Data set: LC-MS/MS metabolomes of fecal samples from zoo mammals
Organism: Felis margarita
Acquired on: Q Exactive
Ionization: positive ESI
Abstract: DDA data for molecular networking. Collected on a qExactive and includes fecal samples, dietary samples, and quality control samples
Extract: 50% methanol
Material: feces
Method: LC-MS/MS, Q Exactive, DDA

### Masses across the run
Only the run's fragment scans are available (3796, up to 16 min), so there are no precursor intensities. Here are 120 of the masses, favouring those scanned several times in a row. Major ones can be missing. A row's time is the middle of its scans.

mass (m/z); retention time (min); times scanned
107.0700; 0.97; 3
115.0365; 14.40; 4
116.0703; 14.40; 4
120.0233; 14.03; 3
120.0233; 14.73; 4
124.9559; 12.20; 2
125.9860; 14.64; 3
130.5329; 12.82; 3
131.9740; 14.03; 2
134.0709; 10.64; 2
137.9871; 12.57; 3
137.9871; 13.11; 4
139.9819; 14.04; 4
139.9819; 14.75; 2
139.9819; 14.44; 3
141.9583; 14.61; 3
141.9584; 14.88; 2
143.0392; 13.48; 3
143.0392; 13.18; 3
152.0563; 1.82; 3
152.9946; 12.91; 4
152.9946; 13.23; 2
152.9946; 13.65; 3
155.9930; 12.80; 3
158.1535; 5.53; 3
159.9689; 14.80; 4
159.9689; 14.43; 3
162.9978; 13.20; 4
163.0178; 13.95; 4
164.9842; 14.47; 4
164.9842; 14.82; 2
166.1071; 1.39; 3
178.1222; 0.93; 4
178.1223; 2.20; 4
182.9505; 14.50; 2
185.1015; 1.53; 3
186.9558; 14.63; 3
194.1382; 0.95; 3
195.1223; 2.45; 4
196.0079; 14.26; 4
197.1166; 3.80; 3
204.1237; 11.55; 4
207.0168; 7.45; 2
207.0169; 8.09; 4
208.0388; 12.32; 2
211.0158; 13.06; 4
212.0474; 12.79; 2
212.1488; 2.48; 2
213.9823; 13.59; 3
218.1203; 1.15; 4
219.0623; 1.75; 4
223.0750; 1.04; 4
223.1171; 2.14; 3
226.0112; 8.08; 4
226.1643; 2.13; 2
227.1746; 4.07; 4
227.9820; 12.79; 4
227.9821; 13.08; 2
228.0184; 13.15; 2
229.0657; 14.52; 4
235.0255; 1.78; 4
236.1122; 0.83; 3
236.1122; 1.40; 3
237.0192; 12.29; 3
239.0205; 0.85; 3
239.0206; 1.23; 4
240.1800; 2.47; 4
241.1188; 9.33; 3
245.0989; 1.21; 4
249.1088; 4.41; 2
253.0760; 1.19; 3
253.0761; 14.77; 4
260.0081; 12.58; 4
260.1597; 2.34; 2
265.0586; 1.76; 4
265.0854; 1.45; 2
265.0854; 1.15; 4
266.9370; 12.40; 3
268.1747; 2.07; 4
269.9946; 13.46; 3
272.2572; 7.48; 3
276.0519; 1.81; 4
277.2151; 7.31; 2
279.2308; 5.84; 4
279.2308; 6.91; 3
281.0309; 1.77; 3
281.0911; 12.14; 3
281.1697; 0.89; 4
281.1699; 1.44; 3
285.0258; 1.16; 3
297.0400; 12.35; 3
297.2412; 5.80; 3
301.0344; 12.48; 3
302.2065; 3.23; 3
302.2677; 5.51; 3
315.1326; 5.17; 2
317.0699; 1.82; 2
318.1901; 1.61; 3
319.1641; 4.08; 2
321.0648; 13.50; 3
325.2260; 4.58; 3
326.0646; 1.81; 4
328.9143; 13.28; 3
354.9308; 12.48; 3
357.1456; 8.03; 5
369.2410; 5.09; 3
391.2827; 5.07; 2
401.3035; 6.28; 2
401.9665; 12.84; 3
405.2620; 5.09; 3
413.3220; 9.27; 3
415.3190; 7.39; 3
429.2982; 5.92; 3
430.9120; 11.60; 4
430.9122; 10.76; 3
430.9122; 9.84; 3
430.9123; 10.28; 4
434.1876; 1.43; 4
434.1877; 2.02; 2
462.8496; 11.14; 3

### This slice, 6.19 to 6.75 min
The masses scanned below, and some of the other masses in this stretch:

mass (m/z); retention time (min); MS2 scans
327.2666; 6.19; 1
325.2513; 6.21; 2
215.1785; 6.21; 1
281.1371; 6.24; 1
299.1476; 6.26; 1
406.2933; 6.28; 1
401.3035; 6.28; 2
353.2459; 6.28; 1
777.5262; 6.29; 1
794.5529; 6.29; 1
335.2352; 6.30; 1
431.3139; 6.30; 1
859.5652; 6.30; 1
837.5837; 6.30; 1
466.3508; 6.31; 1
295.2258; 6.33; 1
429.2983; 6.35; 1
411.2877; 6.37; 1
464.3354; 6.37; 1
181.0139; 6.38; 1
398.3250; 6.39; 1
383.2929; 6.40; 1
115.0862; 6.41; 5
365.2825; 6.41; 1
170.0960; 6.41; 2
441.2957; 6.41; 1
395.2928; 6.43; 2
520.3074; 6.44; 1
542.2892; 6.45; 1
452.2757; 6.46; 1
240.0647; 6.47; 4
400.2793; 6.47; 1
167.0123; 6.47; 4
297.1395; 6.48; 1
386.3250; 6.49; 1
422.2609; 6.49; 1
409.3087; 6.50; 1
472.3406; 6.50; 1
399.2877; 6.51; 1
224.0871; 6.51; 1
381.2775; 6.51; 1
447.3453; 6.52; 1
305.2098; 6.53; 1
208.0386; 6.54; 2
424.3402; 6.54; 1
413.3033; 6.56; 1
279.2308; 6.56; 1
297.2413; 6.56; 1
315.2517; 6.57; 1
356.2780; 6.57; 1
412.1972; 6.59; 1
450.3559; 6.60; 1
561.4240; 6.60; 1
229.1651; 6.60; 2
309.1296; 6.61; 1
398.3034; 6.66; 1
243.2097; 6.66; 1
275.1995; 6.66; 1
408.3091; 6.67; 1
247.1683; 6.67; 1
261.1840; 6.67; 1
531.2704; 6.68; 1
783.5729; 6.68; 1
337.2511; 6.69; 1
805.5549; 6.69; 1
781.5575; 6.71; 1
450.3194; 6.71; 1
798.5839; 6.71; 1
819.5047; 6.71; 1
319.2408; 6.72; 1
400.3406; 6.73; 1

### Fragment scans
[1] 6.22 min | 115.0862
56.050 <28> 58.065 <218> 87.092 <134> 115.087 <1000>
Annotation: Neutral losses: CO to 87.092. Fragments: 87.092 C4H11N2+, 58.065 C3H8N+, 56.050 C3H6N+. Ion C5H11N2O+, likely [M+H]+ of C5H10N2O; structure open.
Chance of each structure for C5H10N2O [M+H]+: 0.34 1,3-Dimethyl-2-imidazolidinone, CN1CCN(C)C1=O | 0.07 1-methylpiperazin-2-one, CN1CCNCC1=O | 0.59 not listed

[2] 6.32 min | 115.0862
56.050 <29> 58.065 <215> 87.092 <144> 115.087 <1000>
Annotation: Neutral losses: CO to 87.092. Ion C5H11N2O+, likely [M+H]+ of C5H10N2O; structure open.
Chance of each structure for C5H10N2O [M+H]+: 0.34 1,3-Dimethyl-2-imidazolidinone, CN1CCN(C)C1=O | 0.07 1-methylpiperazin-2-one, CN1CCNCC1=O | 0.59 not listed

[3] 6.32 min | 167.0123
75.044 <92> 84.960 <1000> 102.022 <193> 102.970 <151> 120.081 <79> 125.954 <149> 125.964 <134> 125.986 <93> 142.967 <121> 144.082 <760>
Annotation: Reads as calcium adduct ion (CaC5H7N2O2+).

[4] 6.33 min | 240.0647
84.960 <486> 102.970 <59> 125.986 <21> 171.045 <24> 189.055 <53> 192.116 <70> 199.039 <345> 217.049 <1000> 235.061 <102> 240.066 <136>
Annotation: Reads as calcium adduct ion (CaC8H14N3O3+).

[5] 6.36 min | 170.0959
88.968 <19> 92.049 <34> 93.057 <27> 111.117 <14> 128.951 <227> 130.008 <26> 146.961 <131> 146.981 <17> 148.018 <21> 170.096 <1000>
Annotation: Neutral losses: C6H6 to 92.049. Tentative composition C12H12N+.

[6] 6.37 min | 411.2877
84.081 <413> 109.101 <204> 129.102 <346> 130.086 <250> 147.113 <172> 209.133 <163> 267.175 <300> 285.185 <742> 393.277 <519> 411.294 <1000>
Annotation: Neutral losses: H2O to 393.277. Low-mass fragments fit 147.113 C6H15N2O2+, 130.086 C6H12NO2+, 129.102 C6H13N2O+, 109.101 C8H13+, 84.081 C5H10N+. Possible markers: 84.081 (lysine or pipecolate immonium).

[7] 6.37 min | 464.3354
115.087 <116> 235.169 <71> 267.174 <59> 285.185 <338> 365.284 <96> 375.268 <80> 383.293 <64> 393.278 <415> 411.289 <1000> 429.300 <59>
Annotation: Ion C27H46NO5+, likely [M+NH4]+ of C27H42O5; structure open.

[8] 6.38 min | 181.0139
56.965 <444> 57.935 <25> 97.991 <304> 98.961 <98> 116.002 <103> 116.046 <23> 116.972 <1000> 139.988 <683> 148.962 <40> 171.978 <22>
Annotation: Reads as inorganic or metal-containing ion.

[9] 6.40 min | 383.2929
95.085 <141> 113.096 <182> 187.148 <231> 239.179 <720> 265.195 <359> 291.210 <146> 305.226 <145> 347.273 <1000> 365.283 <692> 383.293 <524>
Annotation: Peaks explained: 365.283 C26H37O+, 347.273 C26H35+, 265.195 C20H25+, 239.179 C18H23+, 187.148 C14H19+, 113.096 C7H13O+. Ion formula C26H39O2+; adduct and structure open.

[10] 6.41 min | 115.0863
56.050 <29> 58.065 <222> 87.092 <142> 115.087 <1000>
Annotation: Neutral losses: CO to 87.092. Assigned product ions: 87.092 C4H11N2+, 58.065 C3H8N+. Ion C5H11N2O+, likely [M+H]+ of C5H10N2O; structure open.
Chance of each structure for C5H10N2O [M+H]+: 0.34 1,3-Dimethyl-2-imidazolidinone, CN1CCN(C)C1=O | 0.07 1-methylpiperazin-2-one, CN1CCNCC1=O | 0.59 not listed

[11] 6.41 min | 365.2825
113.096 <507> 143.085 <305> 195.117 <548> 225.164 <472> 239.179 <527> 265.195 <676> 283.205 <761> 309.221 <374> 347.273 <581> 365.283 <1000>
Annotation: Ion formula C26H37O+; adduct and structure open.

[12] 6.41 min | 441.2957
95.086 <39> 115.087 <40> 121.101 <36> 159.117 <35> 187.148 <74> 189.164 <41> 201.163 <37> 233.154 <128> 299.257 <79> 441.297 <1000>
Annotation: Low-mass fragments fit 159.117 C12H15+, 121.101 C9H13+, 115.087 C5H11N2O+, 95.086 C7H11+. Ranked ion formulas (unconfirmed): C24H37N6O2+ 0.13.

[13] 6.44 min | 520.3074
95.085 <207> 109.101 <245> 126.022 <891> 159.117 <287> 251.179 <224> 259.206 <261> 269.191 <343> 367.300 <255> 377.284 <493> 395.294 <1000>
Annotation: Level 4: C29H46NO5S+.

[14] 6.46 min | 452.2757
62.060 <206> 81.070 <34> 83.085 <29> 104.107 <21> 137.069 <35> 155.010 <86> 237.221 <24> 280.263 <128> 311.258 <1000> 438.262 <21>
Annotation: Assigned product ions: 311.258 C19H35O3+, 280.263 C18H34NO+, 62.060 C2H8NO+. Level 3: LPE 16:1 | C21H42NO7P | [M+H]+. Double-bond position and branching are not determined.

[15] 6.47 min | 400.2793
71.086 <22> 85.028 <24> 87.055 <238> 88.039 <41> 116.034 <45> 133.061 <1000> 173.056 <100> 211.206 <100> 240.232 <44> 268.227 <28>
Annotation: Tentatively CCCCCCCCCCCCCC(=O)NCC(=O)NC(CC(N)=O)C(=O)O or a related isomer (C20H37N3O5, [M+H]+).

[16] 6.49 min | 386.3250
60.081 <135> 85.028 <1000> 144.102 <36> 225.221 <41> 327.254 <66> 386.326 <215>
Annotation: acylcarnitine; CAR 15:0; C22H43NO4; [M+H]+.

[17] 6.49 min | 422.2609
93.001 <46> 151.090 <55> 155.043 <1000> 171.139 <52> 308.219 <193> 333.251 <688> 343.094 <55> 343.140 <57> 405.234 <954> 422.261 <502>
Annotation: Appears at about the same time as scan 15, and the two masses fit one molecule, C20H37N3O5, as [M+H]+ there and [M+Na]+ here. Tentatively CCCCCCCCCCCCCC(=O)NCC(=O)NC(CC(N)=O)C(=O)O or a related isomer (C20H37N3O5, [M+Na]+). Class: Carboxylic acids and derivatives.
Chance of each structure for C20H37N3O5 [M+Na]+: 0.21 CCCCCCCCCCCCCC(=O)NCC(=O)NC(CC(N)=O)C(=O)O | 0.79 not listed

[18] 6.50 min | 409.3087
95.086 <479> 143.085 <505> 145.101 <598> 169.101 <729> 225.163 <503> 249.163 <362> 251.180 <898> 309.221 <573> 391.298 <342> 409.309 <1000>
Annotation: Ion formula C28H41O2+; adduct and structure open.

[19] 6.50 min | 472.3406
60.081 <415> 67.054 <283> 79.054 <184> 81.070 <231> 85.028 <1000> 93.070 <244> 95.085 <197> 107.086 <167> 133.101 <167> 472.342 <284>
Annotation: Ion formula C29H46NO4+; adduct and structure open. Class: Fatty Acyls.

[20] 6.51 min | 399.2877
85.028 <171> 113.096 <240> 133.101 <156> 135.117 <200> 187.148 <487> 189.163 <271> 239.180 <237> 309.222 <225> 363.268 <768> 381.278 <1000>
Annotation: Ion formula C26H39O3+; adduct and structure open.

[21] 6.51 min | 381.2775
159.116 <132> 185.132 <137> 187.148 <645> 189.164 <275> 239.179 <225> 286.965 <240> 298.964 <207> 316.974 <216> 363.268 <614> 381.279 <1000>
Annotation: Tentative composition C26H37O2+.

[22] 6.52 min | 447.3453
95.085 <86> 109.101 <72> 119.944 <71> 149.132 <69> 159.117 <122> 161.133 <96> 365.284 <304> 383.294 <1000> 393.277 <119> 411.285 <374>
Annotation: Ion formula C28H47O4+; adduct and structure open.
Chance of each structure for C28H46O4 [M+H]+: 0.16 CCOC(=O)CCC(C)C1CCC2C3C(=O)C(CC)C4CC(O)CCC4(C)C3CCC12C | 0.84 not listed

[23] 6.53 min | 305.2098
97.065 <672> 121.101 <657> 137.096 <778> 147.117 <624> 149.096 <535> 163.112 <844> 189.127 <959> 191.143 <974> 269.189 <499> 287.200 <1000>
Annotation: Assigned ions: 287.200 C19H27O2+, 191.143 C13H19O+. Ion formula C19H29O3+; adduct and structure open.

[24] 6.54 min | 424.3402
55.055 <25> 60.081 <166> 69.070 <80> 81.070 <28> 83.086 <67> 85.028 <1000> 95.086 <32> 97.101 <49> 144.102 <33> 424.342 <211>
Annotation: Ion formula C25H46NO4+; adduct and structure open.

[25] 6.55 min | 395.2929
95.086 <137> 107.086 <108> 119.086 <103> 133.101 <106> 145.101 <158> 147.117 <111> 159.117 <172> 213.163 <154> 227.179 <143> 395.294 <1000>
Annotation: Fragments: 227.179 C17H23+, 213.163 C16H21+, 159.117 C12H15+, 147.117 C11H15+, 145.101 C11H13+, 95.086 C7H11+. Ion formula C27H39O2+; adduct and structure open.

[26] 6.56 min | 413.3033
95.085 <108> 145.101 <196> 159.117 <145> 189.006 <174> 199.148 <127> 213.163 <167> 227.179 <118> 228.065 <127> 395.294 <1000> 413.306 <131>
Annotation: Peaks explained: 395.294 C27H39O2+, 213.163 C16H21+, 159.117 C12H15+, 145.101 C11H13+. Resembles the [M+H-2H2O]+ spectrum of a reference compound (CC(CCCC(CO)C(=O)O)C1CCC2C3C(O)CC4CC(O)CCC4(C)C3CC(O)C12C, m/z 431.3156); the precursor differs by -H2O. (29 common, 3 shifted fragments) Ion formula C27H41O3+. Treat the relationship as a lead only.

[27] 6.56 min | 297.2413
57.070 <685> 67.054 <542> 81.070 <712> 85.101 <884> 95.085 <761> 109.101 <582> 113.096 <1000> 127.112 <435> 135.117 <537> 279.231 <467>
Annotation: Assigned product ions: 113.096 C7H13O+, 95.085 C7H11+, 85.101 C6H13+. Ion formula C18H33O3+; adduct and structure open.

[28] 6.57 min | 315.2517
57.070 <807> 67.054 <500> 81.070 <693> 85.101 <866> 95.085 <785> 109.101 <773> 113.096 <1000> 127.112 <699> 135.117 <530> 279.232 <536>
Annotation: Neutral losses: 2 H2O to 279.232. Fragment formulas: 127.112 C8H15O+, 113.096 C7H13O+, 109.101 C8H13+, 95.085 C7H11+, 85.101 C6H13+, 57.070 C4H9+. A weak lead: FA 18:1;O2, C18H34O4, [M+H]+.

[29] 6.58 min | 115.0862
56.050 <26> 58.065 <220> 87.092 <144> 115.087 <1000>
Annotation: Neutral losses: CO to 87.092. Peaks explained: 87.092 C4H11N2+, 58.065 C3H8N+, 56.050 C3H6N+. Ion C5H11N2O+, likely [M+H]+ of C5H10N2O; structure open.
Chance of each structure for C5H10N2O [M+H]+: 0.34 1,3-Dimethyl-2-imidazolidinone, CN1CCN(C)C1=O | 0.07 1-methylpiperazin-2-one, CN1CCNCC1=O | 0.59 not listed

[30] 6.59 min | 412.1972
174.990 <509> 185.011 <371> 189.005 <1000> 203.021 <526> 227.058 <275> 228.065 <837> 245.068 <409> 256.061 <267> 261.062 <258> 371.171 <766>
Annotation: No confident match or formula.

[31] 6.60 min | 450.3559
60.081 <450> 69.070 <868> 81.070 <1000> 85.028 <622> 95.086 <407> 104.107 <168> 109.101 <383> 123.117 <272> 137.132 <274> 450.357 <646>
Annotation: Ion formula C27H48NO4+; adduct and structure open.

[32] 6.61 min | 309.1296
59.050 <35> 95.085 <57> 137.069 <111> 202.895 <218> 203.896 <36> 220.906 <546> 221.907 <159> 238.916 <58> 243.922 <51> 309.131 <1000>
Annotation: Low-mass fragments fit 95.085 C7H11+, 59.050 C3H7O+.

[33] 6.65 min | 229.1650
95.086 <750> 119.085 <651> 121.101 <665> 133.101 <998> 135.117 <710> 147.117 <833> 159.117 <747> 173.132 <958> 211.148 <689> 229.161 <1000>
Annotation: Ion formula C10H21N4O2+; adduct and structure open. This scan alone may not settle the call.

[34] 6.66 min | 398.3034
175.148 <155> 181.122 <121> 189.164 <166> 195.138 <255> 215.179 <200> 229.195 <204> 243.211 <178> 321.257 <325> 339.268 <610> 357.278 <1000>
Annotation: Tentative composition C26H40NO2+.
Chance of each structure for C26H43NO4 [M+H-2H2O]+: 0.10 CC(=O)NC1CC2CC(O)CCC2(C)C2CCC3(C)C(C(C)CCC(=O)O)CCC3C12 | 0.07 CC(=O)NC1CCC2(C)C(C1)CC(O)C1C2CCC2(C)C(C(C)CCC(=O)O)CCC12 (in silico) | 0.83 not listed

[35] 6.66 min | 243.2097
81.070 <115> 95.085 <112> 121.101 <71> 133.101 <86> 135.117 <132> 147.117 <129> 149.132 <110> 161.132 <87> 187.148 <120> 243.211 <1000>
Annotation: Fragments: 147.117 C11H15+, 135.117 C10H15+. Ion formula C18H27+; adduct and structure open.

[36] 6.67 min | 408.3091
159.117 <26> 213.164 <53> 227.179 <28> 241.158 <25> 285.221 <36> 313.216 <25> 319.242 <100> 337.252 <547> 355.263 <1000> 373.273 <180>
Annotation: Neutral losses: H2O + NH3 to 373.273. Ion C24H42NO4+, likely [M+NH4]+ of C24H38O4; structure open. Class: Steroids and steroid derivatives.
Chance of each structure for C24H38O4 [M+NH4]+: 0.28 12alpha-hydroxy-3-oxo-5beta-cholan-24-oate, CC(CCC(=O)O)C1CCC2C3CCC4CC(=O)CCC4(C)C3CC(O)C12C | 0.21 7alpha-hydroxy-3-oxo-5beta-cholan-24-oate, CC(CCC(=O)O)C1CCC2C3C(O)CC4CC(=O)CCC4(C)C3CCC12C | 0.03 CC(CCC(=O)O)C1CCC2C3CC(=O)C4CC(O)CCC4(C)C3CCC12C | 0.48 not listed

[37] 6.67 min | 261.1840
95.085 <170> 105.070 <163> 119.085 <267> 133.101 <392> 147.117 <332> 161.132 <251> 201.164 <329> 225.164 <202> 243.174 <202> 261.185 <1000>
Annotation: Ion formula C17H25O2+; adduct and structure open.

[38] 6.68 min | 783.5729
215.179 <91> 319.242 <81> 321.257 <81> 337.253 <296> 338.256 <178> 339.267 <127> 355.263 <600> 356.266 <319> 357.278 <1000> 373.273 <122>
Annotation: Tentative composition C48H79O8+.
Chance of each structure for C48H78O8 [M+H]+: 0.08 CC(CCC(=O)O)C1CCC2C3C(O)CC4CC(OC(=O)CCC(C)C5CCC6C7C(O)CC8CC(O)CCC8(C)C7CC(O)C56C)CCC4(C)C3CCC12C | 0.03 CC(CCC(=O)OC1CCC2(C)C(C1)CC(O)C1C2CC(O)C2(C)C(C(C)CCC(=O)O)CCC12)C1CCC2C3CCC4CC(O)CCC4(C)C3CC(O)C12C | 0.89 not listed

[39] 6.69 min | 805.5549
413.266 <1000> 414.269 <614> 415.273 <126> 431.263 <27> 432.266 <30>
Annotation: Tentative composition C48H78NaO8+. This ion alone may not settle the call.

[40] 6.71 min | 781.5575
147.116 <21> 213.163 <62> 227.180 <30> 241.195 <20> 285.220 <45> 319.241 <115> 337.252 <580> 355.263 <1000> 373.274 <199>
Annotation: Comes out with scan 36, and together they fit one molecule, C24H38O4, as [M+NH4]+ there and [2M+H]+ here. That would make the ion C48H77O8+.

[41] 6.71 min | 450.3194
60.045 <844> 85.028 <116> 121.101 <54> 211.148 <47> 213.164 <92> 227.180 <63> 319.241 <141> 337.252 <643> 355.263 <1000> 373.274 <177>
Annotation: Tentative composition C26H44NO5+.

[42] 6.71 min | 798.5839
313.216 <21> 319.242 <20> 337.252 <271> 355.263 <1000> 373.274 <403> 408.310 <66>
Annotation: Comes out with scan 36, and together they fit one molecule, C24H38O4, as [M+NH4]+ there and [2M+NH4]+ here. So this ion is probably C48H80NO8+.

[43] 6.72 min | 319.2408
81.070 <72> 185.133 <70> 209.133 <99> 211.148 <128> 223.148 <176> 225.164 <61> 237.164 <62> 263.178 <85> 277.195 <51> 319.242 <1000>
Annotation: Ion formula C24H31+; adduct and structure open. Possibly formed in the source.

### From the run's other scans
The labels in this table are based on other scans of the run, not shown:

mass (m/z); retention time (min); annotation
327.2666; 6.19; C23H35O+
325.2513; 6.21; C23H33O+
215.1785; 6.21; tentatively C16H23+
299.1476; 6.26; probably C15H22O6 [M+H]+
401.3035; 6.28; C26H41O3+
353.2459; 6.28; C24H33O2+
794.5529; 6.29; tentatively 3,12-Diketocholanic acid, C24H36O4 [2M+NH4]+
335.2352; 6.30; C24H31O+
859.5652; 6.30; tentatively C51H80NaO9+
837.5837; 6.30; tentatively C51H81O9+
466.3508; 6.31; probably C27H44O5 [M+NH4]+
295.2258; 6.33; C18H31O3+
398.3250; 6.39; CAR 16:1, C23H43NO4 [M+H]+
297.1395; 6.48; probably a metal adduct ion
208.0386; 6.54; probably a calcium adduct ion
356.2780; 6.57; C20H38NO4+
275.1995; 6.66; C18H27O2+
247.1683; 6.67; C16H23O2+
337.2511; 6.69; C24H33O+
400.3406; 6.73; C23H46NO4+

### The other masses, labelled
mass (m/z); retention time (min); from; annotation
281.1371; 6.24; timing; probably [M+H-H2O]+ of the molecule that gives 299.1476 (C15H22O6)
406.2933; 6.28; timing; probably [M+NH4]+ of the molecule that gives 794.5529 (tentatively 3,12-Diketocholanic acid)
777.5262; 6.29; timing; probably [2M+H]+ of the molecule that gives 794.5529 (tentatively 3,12-Diketocholanic acid)
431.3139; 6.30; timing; probably [M+H-H2O]+ of the molecule that gives 466.3508 (C27H44O5)
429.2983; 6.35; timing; probably [M+H-H2O]+ of the molecule that gives 464.3354 (C27H42O5)
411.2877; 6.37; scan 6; unlabelled
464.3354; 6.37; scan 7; probably C27H42O5 [M+NH4]+
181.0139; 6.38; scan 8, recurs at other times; probably an inorganic or metal-containing ion (perhaps background, or a peak's tail)
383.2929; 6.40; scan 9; C26H39O2+
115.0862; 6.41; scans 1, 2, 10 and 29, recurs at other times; probably C5H10N2O [M+H]+ (perhaps background, or a peak's tail)
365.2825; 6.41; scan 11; C26H37O+
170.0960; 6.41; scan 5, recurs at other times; tentatively C12H12N+ (perhaps background, or a peak's tail)
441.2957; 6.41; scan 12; unlabelled
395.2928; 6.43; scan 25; C27H39O2+
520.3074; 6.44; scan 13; C29H46NO5S+
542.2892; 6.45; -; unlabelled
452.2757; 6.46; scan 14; LPE 16:1, C21H42NO7P [M+H]+
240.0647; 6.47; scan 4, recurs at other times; probably a calcium adduct ion (perhaps background, or a peak's tail)
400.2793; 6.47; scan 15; tentatively CCCCCCCCCCCCCC(=O)NCC(=O)NC(CC(N)=O)C(=O)O or an isomer, C20H37N3O5 [M+H]+
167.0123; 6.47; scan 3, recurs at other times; probably a calcium adduct ion (perhaps background, or a peak's tail)
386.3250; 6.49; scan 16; CAR 15:0, C22H43NO4 [M+H]+
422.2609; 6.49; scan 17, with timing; probably [M+Na]+ of the molecule that gives 400.2793 (tentatively CCCCCCCCCCCCCC(=O)NCC(=O)NC(CC(N)=O)C(=O)O or an isomer)
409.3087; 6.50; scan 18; C28H41O2+
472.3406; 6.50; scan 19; C29H46NO4+
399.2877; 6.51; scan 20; C26H39O3+
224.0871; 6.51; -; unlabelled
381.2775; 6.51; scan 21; tentatively C26H37O2+
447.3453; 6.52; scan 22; C28H47O4+
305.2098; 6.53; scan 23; C19H29O3+
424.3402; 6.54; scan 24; C25H46NO4+
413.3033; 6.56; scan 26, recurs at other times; C27H41O3+ (perhaps background, or a peak's tail)
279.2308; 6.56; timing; probably [M+H-2H2O]+ of the molecule that gives 315.2517 (tentatively FA 18:1;O2)
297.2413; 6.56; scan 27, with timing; probably [M+H-H2O]+ of the molecule that gives 315.2517 (tentatively FA 18:1;O2)
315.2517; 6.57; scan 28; tentatively FA 18:1;O2, C18H34O4 [M+H]+
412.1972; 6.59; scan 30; unlabelled
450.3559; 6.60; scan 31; C27H48NO4+
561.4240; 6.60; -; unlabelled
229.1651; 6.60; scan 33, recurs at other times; probably C10H21N4O2+ (perhaps background, or a peak's tail)
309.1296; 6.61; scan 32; unlabelled
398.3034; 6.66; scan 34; tentatively C26H40NO2+
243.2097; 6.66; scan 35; C18H27+
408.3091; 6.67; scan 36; probably C24H38O4 [M+NH4]+
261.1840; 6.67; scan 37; C17H25O2+
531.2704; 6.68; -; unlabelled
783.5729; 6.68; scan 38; tentatively C48H79O8+
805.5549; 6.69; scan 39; tentatively C48H78NaO8+
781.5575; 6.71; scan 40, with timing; probably [2M+H]+ of the molecule that gives 408.3091 (C24H38O4)
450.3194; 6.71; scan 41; tentatively C26H44NO5+
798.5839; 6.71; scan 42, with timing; probably [2M+NH4]+ of the molecule that gives 408.3091 (C24H38O4)
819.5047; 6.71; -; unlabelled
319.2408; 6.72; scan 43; probably C24H31+

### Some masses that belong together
- At 6.26 min, 2 masses probably come from one molecule, C15H22O6: 299.1476 [M+H]+ and 281.1371 [M+H-H2O]+.
- At 6.29 min, 3 masses probably come from one molecule, tentatively 3,12-Diketocholanic acid (C24H36O4): 794.5529 [2M+NH4]+, 406.2933 [M+NH4]+ and 777.5262 [2M+H]+.
- At 6.31 min, 2 masses probably come from one molecule, C27H44O5: 466.3508 [M+NH4]+ and 431.3139 [M+H-H2O]+.
- At 6.37 min, 2 masses probably come from one molecule, C27H42O5: 464.3354 [M+NH4]+ and 429.2983 [M+H-H2O]+.
- At 6.47 min, 2 masses probably come from one molecule, tentatively CCCCCCCCCCCCCC(=O)NCC(=O)NC(CC(N)=O)C(=O)O or an isomer (C20H37N3O5): 400.2793 [M+H]+ and 422.2609 [M+Na]+.
- At 6.57 min, 3 masses probably come from one molecule, tentatively FA 18:1;O2 (C18H34O4): 315.2517 [M+H]+, 297.2413 [M+H-H2O]+ and 279.2308 [M+H-2H2O]+.
- At 6.67 min, 3 masses probably come from one molecule, C24H38O4: 408.3091 [M+NH4]+, 781.5575 [2M+H]+ and 798.5839 [2M+NH4]+.